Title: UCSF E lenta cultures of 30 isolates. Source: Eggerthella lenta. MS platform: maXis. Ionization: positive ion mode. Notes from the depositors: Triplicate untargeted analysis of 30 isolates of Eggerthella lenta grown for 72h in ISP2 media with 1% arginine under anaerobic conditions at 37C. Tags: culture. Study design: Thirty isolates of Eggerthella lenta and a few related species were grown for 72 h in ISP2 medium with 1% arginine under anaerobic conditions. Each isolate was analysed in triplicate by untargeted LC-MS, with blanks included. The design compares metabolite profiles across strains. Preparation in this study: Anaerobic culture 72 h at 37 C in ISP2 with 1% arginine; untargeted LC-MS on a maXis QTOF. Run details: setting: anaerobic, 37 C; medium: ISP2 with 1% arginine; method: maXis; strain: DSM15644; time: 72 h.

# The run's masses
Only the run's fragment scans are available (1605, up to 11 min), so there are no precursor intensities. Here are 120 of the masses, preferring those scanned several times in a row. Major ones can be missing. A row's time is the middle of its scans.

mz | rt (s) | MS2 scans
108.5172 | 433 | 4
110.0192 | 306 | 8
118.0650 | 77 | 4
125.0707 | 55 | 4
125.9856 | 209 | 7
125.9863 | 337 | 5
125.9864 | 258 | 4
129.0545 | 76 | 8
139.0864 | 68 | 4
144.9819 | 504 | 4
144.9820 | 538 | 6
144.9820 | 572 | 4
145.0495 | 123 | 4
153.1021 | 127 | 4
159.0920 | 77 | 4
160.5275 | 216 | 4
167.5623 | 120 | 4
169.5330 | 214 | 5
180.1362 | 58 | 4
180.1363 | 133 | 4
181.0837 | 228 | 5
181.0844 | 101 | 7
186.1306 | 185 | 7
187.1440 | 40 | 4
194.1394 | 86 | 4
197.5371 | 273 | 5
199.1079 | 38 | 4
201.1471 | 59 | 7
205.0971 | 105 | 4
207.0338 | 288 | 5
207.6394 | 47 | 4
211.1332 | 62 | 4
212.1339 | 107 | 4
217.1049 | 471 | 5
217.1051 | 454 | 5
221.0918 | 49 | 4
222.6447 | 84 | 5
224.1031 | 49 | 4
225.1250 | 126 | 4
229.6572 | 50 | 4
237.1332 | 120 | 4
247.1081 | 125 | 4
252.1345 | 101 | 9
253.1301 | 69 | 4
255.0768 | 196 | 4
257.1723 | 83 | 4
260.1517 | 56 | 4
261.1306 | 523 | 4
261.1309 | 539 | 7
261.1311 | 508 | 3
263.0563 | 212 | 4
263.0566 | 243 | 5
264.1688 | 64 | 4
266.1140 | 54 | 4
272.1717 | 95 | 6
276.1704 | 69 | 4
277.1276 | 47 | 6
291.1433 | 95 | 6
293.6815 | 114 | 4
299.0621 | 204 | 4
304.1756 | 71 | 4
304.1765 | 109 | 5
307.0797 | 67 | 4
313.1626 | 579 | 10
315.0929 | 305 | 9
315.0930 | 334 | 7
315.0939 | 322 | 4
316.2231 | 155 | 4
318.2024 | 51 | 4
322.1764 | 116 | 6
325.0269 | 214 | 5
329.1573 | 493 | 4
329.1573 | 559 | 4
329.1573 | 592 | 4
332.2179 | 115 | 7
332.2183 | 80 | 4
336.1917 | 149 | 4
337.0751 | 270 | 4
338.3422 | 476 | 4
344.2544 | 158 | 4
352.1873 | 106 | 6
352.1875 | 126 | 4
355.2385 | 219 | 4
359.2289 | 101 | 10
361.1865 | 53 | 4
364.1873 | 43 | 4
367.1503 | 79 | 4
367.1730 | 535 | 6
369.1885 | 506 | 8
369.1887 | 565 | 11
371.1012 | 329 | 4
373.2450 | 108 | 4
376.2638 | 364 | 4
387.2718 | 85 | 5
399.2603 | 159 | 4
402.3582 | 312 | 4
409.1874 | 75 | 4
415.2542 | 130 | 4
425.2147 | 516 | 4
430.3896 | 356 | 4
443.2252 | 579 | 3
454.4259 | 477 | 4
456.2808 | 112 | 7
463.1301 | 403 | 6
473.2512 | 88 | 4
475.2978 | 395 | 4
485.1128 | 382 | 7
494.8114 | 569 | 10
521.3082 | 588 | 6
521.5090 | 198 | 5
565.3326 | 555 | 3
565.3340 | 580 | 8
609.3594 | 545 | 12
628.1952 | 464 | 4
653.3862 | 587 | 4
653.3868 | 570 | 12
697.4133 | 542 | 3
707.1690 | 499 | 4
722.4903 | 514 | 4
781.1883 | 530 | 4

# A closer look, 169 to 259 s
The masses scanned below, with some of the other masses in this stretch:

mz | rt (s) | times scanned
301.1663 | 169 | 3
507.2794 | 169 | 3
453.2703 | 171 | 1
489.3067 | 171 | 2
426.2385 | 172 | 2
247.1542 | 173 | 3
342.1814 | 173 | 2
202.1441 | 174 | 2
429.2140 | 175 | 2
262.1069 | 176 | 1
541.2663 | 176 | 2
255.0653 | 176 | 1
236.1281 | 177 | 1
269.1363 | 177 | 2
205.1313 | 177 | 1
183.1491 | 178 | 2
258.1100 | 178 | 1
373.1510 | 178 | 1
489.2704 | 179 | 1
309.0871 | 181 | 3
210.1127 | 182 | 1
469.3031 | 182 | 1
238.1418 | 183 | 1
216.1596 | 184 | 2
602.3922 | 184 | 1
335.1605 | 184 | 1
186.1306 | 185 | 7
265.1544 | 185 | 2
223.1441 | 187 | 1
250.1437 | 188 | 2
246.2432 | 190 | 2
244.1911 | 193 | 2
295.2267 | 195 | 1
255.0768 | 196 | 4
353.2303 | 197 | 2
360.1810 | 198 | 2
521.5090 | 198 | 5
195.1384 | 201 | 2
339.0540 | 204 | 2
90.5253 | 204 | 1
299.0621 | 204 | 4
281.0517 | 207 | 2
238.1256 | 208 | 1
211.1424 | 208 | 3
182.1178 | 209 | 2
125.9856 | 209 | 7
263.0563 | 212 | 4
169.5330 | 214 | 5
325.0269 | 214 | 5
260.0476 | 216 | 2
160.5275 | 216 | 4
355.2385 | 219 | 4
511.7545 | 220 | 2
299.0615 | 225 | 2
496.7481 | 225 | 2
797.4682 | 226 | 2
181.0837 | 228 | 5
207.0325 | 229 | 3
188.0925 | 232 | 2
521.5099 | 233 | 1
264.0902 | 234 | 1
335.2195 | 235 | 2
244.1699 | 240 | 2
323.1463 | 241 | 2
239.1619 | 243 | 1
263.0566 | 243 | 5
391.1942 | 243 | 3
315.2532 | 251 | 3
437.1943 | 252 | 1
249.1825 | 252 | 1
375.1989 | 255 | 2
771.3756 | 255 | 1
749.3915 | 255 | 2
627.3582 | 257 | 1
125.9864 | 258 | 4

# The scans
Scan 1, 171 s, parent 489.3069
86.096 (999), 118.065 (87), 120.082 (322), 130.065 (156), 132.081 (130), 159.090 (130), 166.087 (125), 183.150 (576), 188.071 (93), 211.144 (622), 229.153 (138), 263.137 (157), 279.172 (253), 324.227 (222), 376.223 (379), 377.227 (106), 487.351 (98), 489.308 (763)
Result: C26H41N4O5+; most likely C26H40N4O5 as [M+H]+. No structure assigned. Confidence 0.92. Class: Polypeptides.
Annotated peaks: 489.308 = C26H41N4O5+ precursor | 376.223 = C20H30N3O4+ | 324.227 = C17H30N3O3+ | 279.172 = C15H23N2O3+ | 263.137 = C9H19N4O5+ | 211.144 = C11H19N2O2+ | 188.071 = C11H10NO2+ | 183.150 = C10H19N2O+ | 166.087 = C9H12NO2+ | 132.081 = C9H10N+ | 130.065 = C9H8N+ | 120.082 = C8H10N+ | 118.065 = C8H8N+ | 86.096 = C5H12N+

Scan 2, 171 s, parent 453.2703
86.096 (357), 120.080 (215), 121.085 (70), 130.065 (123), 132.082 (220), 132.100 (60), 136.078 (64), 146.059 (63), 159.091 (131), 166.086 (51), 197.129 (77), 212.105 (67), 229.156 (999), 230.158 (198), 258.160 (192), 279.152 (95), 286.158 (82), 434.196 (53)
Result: C22H37N4O6+; most likely C22H36N4O6 as [M+H]+. No structure assigned. Confidence 0.78.
Annotated peaks: 258.160 = C15H20N3O+ | 229.156 = C11H21N2O3+ | 197.129 = C10H17N2O2+ | 166.086 = C9H12NO2+ | 132.082 = C9H10N+ | 130.065 = C9H8N+ | 120.080 = C8H10N+ | 86.096 = C5H12N+

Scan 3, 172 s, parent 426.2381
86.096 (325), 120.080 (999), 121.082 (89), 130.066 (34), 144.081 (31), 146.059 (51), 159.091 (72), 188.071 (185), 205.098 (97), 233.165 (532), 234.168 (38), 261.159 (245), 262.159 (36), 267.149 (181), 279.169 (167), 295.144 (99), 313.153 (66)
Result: C24H32N3O4+; most likely C24H31N3O4 as [M+H]+. No structure assigned. Confidence 0.96. Class: Polypeptides.
Annotated peaks: 295.144 = C18H19N2O2+ | 267.149 = C17H19N2O+ | 261.159 = C15H21N2O2+ | 233.165 = C14H21N2O+ | 205.098 = C11H13N2O2+ | 188.071 = C11H10NO2+ | 159.091 = C10H11N2+ | 120.080 = C8H10N+ | 86.096 = C5H12N+
Possible structures for C24H31N3O4 [M+H]+ (probability): Phe-Leu-Phe, CC(C)CC(NC(=O)C(N)Cc1ccccc1)C(=O)NC(Cc1ccccc1)C(=O)O (25%) | Leu-Phe-Phe, CC(C)CC(N)C(=O)NC(Cc1ccccc1)C(=O)NC(Cc1ccccc1)C(=O)O (14%) | Phe-Phe-Leu, CC(C)CC(NC(=O)C(Cc1ccccc1)NC(=O)C(N)Cc1ccccc1)C(=O)O (4%) | Phe-Ile-Phe, CCC(C)C(NC(=O)C(N)Cc1ccccc1)C(=O)NC(Cc1ccccc1)C(=O)O (3%) | something else (54%)

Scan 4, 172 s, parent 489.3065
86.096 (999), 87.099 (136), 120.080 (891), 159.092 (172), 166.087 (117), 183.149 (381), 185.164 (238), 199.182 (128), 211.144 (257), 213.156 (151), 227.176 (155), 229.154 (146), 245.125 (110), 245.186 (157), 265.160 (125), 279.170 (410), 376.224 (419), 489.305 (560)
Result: C26H41N4O5+; most likely C26H40N4O5 as [M+H]+. No structure assigned. Confidence 0.89. Class: Polypeptides.
Annotated peaks: 489.305 = C26H41N4O5+ precursor | 376.224 = C20H30N3O4+ | 279.170 = C15H23N2O3+ | 265.160 = C19H21O+ | 245.186 = C12H25N2O3+ | 245.125 = C9H17N4O4+ | 229.154 = C11H21N2O3+ | 227.176 = C12H23N2O2+ | 211.144 = C11H19N2O2+ | 199.182 = C11H23N2O+ | 183.149 = C10H19N2O+ | 166.087 = C9H12NO2+ | 159.092 = C10H11N2+ | 120.080 = C8H10N+ | 86.096 = C5H12N+

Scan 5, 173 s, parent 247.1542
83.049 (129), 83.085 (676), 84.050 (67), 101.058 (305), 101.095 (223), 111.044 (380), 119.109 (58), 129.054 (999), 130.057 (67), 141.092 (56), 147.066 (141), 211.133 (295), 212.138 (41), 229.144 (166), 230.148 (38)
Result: The ion is C12H23O5+. Confidence 1.00.
Annotated peaks: 229.144 = C12H21O4+ loss of H2O | 211.133 = C12H19O3+ loss of 2 H2O | 147.066 = C6H11O4+ | 129.054 = C6H9O3+ | 111.044 = C6H7O2+ | 101.095 = C6H13O+ | 83.085 = C6H11+ | 83.049 = C5H7O+

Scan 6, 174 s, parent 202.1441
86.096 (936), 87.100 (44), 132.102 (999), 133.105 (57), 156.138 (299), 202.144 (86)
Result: C10H20NO3+; most likely C10H19NO3 as [M+H]+. No structure assigned. Confidence 0.98. Class: Carboxylic acids and derivatives.
Annotated peaks: 202.144 = C10H20NO3+ precursor | 156.138 = C9H18NO+ loss of CH2O2 | 132.102 = C6H14NO2+ loss of C4H6O | 86.096 = C5H12N+

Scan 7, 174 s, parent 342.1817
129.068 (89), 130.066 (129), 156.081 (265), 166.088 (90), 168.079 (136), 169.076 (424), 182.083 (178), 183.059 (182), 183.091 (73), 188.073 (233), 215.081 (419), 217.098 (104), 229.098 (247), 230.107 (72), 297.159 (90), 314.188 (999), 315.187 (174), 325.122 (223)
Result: C19H24N3O3+; most likely C19H23N3O3 as [M+H]+. No structure assigned. Confidence 0.96.
Annotated peaks: 314.188 = C18H24N3O2+ loss of CO | 297.159 = C18H21N2O2+ loss of CH3NO | 229.098 = C13H13N2O2+ | 217.098 = C12H13N2O2+ | 215.081 = C12H11N2O2+ | 182.083 = C12H10N2+• | 169.076 = C11H9N2+ | 168.079 = C9H12O3+• | 156.081 = C11H10N+ | 130.066 = C9H8N+

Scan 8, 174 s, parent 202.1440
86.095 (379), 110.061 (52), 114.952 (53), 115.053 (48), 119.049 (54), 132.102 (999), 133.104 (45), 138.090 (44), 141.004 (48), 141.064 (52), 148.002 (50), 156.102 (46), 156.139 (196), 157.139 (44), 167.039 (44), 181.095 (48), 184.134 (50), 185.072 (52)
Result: C10H20NO3+; most likely C10H19NO3 as [M+H]+. No structure assigned. Confidence 0.81. Class: Carboxylic acids and derivatives.
Annotated peaks: 184.134 = C10H18NO2+ loss of H2O | 156.139 = C9H18NO+ loss of CH2O2 | 156.102 = C8H14NO2+ loss of C2H6O | 132.102 = C6H14NO2+ loss of C4H6O | 110.061 = C6H8NO+
Possible structures for C10H19NO3 [M+H]+ (probability): 3-methyl-2-(2-methylpropanoylamino)pentanoic acid, CCC(C)C(NC(=O)C(C)C)C(=O)O (16%) | C4:0 N-Acyl Leucine, CCCC(=O)NC(CC(C)C)C(=O)O (4%) | something else (80%)

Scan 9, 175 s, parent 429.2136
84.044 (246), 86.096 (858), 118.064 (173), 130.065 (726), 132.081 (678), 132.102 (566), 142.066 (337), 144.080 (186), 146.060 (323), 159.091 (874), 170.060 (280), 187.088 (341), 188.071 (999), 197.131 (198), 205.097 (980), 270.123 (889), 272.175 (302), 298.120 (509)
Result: C22H29N4O5+; most likely C22H28N4O5 as [M+H]+. No structure assigned. Confidence 0.84.
Annotated peaks: 298.120 = C16H16N3O3+ | 272.175 = C16H22N3O+ | 270.123 = C15H16N3O2+ | 205.097 = C11H13N2O2+ | 188.071 = C11H10NO2+ | 170.060 = C11H8NO+ | 159.091 = C10H11N2+ | 146.060 = C9H8NO+ | 142.066 = C10H8N+ | 132.102 = C6H14NO2+ | 132.081 = C9H10N+ | 130.065 = C9H8N+ | 86.096 = C5H12N+ | 84.044 = C4H6NO+

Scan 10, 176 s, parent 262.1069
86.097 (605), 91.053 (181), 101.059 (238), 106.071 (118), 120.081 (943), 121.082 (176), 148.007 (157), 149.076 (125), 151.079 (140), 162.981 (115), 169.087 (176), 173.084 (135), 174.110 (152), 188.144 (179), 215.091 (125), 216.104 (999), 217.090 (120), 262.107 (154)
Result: Ion formula probably C14H16NO4+.

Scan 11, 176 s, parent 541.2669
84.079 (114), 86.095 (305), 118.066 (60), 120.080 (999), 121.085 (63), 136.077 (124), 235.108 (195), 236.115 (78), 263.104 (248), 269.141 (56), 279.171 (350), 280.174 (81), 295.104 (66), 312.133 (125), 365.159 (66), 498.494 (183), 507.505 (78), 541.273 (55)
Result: C28H37N4O7+; most likely C28H36N4O7 as [M+H]+. No structure assigned. Confidence 0.94. Class: Polypeptides.
Annotated peaks: 541.273 = C28H37N4O7+ precursor | 312.133 = C17H18N3O3+ | 295.104 = C12H15N4O5+ | 279.171 = C15H23N2O3+ | 263.104 = C13H15N2O4+ | 235.108 = C12H15N2O3+ | 120.080 = C8H10N+ | 118.066 = C8H8N+

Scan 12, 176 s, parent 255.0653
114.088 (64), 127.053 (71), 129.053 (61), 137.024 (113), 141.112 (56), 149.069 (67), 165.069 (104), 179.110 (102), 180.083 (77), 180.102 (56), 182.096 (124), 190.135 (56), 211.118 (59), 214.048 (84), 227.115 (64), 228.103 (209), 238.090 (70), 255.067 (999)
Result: Ion formula probably C15H11O4+.

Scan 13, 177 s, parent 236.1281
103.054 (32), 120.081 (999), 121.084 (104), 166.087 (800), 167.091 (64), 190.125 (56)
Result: [M+H]+ of Phe-C4:0 (C13H17NO3); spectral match. c1ccccc1CC(NC(=O)CCC)C(=O)O.
Annotated peaks: 166.087 = C9H12NO2+ loss of C4H6O | 120.081 = C8H10N+ phenylalanine immonium | 103.054 = C8H7+

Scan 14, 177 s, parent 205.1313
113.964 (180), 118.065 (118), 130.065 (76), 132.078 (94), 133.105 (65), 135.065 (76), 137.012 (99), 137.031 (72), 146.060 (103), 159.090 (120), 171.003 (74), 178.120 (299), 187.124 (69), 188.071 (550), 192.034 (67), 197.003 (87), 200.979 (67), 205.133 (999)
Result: Ion formula probably C10H18N2NaO+. A better scan would help confirm this.

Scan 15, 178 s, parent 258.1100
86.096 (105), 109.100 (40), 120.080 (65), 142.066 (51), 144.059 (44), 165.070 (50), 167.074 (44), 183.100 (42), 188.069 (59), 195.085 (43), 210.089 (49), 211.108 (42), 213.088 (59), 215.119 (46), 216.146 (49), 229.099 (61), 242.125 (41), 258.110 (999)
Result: Appears at about the same time as scan 13, and the two masses fit one molecule, C13H17NO3, as [M+H]+ there and [M+Na]+ here. That would make the ion C13H17NNaO3+.

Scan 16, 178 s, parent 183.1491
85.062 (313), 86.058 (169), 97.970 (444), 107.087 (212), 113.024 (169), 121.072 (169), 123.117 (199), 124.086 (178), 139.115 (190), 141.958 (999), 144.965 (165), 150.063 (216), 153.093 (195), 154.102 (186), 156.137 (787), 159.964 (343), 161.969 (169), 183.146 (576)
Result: Precursor loses HCN to 156.137. Small ions: 123.117 C9H15+, 107.087 C8H11+. No formula scored well. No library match.

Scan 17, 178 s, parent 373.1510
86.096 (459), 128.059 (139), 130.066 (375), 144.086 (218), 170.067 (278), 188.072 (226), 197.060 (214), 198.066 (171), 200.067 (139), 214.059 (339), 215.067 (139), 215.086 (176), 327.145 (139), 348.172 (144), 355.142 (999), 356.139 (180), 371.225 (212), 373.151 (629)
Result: Precursor loses CH2O2 to 327.145. Formula candidates: C18H21N4O5+ 0.67. Top candidate: [M+H]+ of C18H20N4O5. Under C18H21N4O5+: fragment formulas: 355.142 C18H19N4O4+, 327.145 C17H19N4O3+, 215.067 C8H11N2O5+, 200.067 C7H10N3O4+, 198.066 C11H8N3O+, 197.060 C13H9O2+, 188.072 C11H10NO2+, 130.066 C9H8N+, 86.096 C5H12N+. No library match.

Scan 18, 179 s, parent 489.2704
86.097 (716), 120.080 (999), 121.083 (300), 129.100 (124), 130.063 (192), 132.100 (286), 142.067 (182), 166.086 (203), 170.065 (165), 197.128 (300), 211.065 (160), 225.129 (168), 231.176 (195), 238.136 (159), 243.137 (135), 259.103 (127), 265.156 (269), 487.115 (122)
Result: Ion formula probably C25H37N4O6+. A better scan would help confirm this. Confidence 0.82.
Annotated peaks: 265.156 = C14H21N2O3+ | 259.103 = C9H15N4O5+ | 243.137 = C14H17N3O+• | 231.176 = C16H23O+ | 225.129 = C16H17O+ | 197.128 = C10H17N2O2+ | 166.086 = C9H12NO2+ | 86.097 = C5H12N+

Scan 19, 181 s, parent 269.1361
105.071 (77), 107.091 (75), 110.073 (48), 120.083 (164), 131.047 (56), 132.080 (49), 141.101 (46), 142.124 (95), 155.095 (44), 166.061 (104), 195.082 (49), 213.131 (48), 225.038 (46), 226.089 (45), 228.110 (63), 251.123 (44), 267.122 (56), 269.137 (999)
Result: Small ions: 132.080 C9H10N+. No formula scored well. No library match.

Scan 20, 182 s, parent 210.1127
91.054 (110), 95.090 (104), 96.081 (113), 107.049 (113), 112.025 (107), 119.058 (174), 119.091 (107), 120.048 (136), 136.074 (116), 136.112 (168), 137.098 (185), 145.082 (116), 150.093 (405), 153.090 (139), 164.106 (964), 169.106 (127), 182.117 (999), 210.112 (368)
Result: The ion is C11H16NO3+.

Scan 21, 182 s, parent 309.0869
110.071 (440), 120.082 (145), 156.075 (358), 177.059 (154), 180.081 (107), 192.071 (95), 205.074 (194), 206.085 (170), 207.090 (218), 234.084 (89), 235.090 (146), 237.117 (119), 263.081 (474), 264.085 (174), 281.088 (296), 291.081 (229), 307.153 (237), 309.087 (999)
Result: Ion formula probably C17H13N2O4+.

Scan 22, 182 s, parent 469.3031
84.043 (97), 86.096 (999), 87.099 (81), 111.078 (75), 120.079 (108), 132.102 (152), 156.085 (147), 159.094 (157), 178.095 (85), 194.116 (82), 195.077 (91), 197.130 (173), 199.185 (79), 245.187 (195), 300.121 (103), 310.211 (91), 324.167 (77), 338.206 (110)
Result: Small ions: 86.096 C5H12N+. No formula scored well. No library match.

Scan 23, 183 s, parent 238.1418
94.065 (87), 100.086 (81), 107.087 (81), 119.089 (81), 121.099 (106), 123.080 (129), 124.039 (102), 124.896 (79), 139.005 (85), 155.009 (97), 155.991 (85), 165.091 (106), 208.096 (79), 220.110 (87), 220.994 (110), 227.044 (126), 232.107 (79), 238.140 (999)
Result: The ion is C11H21NNaO3+. Another ion of the same compound would help confirm this.

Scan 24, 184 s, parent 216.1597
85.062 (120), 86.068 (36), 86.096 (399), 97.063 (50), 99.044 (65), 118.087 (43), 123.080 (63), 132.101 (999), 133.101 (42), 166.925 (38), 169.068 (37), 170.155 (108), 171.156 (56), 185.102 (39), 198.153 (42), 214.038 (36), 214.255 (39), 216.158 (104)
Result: C11H22NO3+; most likely C11H21NO3 as [M+H]+. No structure assigned. Confidence 0.93. Class: Carboxylic acids and derivatives.
Annotated peaks: 216.158 = C11H22NO3+ precursor | 170.155 = C10H20NO+ loss of CH2O2 | 133.101 = C10H13+ | 132.101 = C6H14NO2+ loss of C5H8O | 123.080 = C8H11O+ | 118.087 = C5H12NO2+ loss of C6H10O | 99.044 = C5H7O2+ | 86.096 = C5H12N+
Possible structures for C11H21NO3 [M+H]+ (probability): 4-methyl-2-(3-methylbutanoylamino)pentanoic acid, CC(C)CC(=O)NC(CC(C)C)C(=O)O (in silico) (5%) | 4-methyl-2-(2-methylbutanoylamino)pentanoic acid, CCC(C)C(=O)NC(CC(C)C)C(=O)O (5%) | something else (90%)

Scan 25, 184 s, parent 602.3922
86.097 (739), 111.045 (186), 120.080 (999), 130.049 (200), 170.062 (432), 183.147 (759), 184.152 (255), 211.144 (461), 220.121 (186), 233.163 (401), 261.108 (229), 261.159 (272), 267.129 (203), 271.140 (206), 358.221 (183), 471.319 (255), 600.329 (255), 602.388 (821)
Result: Ion formula probably C32H52N5O6+. Confidence 0.63.
Annotated peaks: 602.388 = C32H52N5O6+ precursor | 471.319 = C23H43N4O6+ | 358.221 = C16H30N4O5+• | 271.140 = C11H19N4O4+ | 261.159 = C15H21N2O2+ | 261.108 = C10H17N2O6+ | 211.144 = C11H19N2O2+ | 120.080 = C8H10N+ | 111.045 = C6H7O2+ | 86.097 = C5H12N+
Possible structures for C32H51N5O6 [M+H]+ (probability): CC(C)CC(N)C(=O)NC(CC(C)C)C(=O)N1CCCC1C(=O)NC(Cc1ccccc1)C(=O)NC(CC(C)C)C(=O)O (9%) | CCC(C)C(NC(=O)C(NC(=O)C(Cc1ccccc1)NC(=O)C(CC(C)C)NC(=O)C1CCCN1)C(C)CC)C(=O)O (in silico) (5%) | CC(C)CC(NC(=O)C(N)Cc1ccccc1)C(=O)NC(CC(C)C)C(=O)NC(CC(C)C)C(=O)N1CCCC1C(=O)O (4%) | something else (82%)

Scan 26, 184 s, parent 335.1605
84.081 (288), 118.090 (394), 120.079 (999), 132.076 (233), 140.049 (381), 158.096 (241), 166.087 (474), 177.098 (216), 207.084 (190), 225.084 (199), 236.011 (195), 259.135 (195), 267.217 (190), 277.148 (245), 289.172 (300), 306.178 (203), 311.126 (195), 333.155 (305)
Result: Ion formula probably C17H23N2O5+. A better scan would help confirm this. Some main peaks are unassigned, so the spectrum may be mixed.

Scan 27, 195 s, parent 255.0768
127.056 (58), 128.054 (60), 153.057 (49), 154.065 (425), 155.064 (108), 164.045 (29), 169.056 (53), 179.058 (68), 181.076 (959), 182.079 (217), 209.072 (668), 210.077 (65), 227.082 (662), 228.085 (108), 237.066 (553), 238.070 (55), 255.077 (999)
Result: C14H11N2O3+; most likely C14H10N2O3 as [M+H]+. No structure assigned. Confidence 0.96.
Annotated peaks: 255.077 = C14H11N2O3+ precursor | 237.066 = C14H9N2O2+ loss of H2O | 227.082 = C13H11N2O2+ loss of CO | 209.072 = C13H9N2O+ loss of CH2O2 | 181.076 = C12H9N2+ loss of C2H2O3 | 154.065 = C11H8N+
Possible structures for C14H10N2O3 [M+H]+ (probability): 9H-Pyrido(3,4-b)indole-3-carboxylic acid, 1-acetyl-, CC(=O)c1nc(C(=O)O)cc2c1[nH]c1ccccc12 (15%) | O=C(O)c1cc2c([nH]c3ccccc32)c(C=CO)n1 (in silico) (10%) | something else (75%)

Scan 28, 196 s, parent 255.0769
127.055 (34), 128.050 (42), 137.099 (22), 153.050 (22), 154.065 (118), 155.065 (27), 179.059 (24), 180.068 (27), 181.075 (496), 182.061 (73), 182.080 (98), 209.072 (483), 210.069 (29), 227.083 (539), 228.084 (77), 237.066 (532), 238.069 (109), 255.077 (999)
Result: C14H11N2O3+; most likely C14H10N2O3 as [M+H]+. No structure assigned. Confidence 0.95.
Annotated peaks: 255.077 = C14H11N2O3+ precursor | 237.066 = C14H9N2O2+ loss of H2O | 227.083 = C13H11N2O2+ loss of CO | 209.072 = C13H9N2O+ loss of CH2O2 | 182.061 = C12H8NO+ loss of C2H3NO2 | 181.075 = C12H9N2+ loss of C2H2O3 | 154.065 = C11H8N+ | 128.050 = C9H6N+ | 127.055 = C10H7+
Possible structures for C14H10N2O3 [M+H]+ (probability): 9H-Pyrido(3,4-b)indole-3-carboxylic acid, 1-acetyl-, CC(=O)c1nc(C(=O)O)cc2c1[nH]c1ccccc12 (15%) | O=C(O)c1cc2c([nH]c3ccccc32)c(C=CO)n1 (in silico) (10%) | something else (75%)

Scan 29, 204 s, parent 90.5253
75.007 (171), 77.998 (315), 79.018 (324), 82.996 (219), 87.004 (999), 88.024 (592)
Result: No formula scored well. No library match.

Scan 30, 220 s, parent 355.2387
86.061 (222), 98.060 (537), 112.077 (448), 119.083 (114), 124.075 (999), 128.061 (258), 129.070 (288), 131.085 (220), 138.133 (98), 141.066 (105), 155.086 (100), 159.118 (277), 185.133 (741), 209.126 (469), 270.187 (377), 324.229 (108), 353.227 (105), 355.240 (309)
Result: The ion is C22H31N2O2+. Confidence 0.94.
Annotated peaks: 355.240 = C22H31N2O2+ precursor | 270.187 = C18H24NO+ loss of C4H7NO | 185.133 = C14H17+ | 159.118 = C12H15+ | 155.086 = C12H11+ | 141.066 = C6H9N2O2+ | 131.085 = C10H11+ | 129.070 = C10H9+ | 124.075 = C7H10NO+ | 98.060 = C5H8NO+

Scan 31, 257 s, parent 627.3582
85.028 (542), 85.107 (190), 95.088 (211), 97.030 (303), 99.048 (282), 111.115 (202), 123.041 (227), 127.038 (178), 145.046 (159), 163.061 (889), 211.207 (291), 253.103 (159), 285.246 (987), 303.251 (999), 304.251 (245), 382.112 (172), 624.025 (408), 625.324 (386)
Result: Precursor loses C12H20O10 to 303.251. Small ions: 85.028 C4H5O2+. No formula scored well. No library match.

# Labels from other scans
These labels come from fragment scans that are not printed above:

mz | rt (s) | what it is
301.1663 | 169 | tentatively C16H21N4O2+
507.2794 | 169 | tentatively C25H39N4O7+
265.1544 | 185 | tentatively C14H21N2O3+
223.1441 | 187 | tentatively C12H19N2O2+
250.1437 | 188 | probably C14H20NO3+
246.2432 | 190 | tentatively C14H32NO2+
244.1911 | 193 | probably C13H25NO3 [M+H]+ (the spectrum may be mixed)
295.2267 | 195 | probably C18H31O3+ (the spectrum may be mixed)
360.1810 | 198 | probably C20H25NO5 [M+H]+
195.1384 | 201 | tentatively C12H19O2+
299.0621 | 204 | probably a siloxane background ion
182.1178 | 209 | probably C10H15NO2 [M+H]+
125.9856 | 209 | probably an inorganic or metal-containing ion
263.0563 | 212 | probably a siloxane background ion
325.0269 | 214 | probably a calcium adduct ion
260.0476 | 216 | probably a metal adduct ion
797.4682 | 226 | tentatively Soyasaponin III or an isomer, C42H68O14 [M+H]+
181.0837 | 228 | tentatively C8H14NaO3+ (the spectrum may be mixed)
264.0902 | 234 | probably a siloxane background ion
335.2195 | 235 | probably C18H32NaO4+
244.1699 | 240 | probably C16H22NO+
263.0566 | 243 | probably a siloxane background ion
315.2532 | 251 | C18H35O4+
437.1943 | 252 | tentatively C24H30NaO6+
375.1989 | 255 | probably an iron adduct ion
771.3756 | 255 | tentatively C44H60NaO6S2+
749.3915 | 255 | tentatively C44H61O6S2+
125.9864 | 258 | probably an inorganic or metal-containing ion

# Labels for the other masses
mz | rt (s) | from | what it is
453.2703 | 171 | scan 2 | probably C22H36N4O6 [M+H]+
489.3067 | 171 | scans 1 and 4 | probably C26H40N4O5 [M+H]+
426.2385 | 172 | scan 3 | probably C24H31N3O4 [M+H]+
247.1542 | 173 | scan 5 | C12H23O5+
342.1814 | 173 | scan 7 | probably C19H23N3O3 [M+H]+
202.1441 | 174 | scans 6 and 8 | probably C10H19NO3 [M+H]+
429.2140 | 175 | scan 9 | probably C22H28N4O5 [M+H]+
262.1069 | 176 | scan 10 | tentatively C14H16NO4+
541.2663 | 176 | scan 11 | probably C28H36N4O7 [M+H]+
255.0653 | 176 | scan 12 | tentatively C15H11O4+
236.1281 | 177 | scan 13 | putatively Phe-C4:0, C13H17NO3 [M+H]+
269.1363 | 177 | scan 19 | no label
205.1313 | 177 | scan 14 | tentatively C10H18N2NaO+
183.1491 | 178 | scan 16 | no label
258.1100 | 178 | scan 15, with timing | probably [M+Na]+ of the molecule that gives 236.1281 (putatively Phe-C4:0)
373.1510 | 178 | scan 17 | no label
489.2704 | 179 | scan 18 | tentatively C25H37N4O6+
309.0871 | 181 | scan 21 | tentatively C17H13N2O4+
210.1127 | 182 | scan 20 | probably C11H16NO3+
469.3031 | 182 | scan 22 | no label
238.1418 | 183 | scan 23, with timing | probably [M+Na]+ of the molecule that gives 216.1596 (C11H21NO3)
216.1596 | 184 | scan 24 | probably C11H21NO3 [M+H]+
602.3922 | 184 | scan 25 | tentatively C32H52N5O6+
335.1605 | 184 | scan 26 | tentatively C17H23N2O5+ (the spectrum may be mixed)
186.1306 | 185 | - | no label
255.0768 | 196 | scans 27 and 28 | probably C14H10N2O3 [M+H]+
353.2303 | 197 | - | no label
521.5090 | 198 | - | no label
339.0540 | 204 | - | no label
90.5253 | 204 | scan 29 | no label
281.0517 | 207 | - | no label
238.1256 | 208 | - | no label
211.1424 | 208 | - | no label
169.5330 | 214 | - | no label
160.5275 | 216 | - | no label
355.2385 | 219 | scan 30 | C22H31N2O2+
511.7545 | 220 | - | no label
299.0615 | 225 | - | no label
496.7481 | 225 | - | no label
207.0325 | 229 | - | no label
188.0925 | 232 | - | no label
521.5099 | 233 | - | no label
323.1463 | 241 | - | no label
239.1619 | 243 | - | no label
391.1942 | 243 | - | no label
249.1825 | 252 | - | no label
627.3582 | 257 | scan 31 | no label

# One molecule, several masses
- At 177 s, 2 masses probably come from one molecule, putatively Phe-C4:0 (C13H17NO3): 236.1281 [M+H]+ and 258.1100 [M+Na]+.
- At 184 s, 2 masses probably come from one molecule, C11H21NO3: 216.1596 [M+H]+ and 238.1418 [M+Na]+.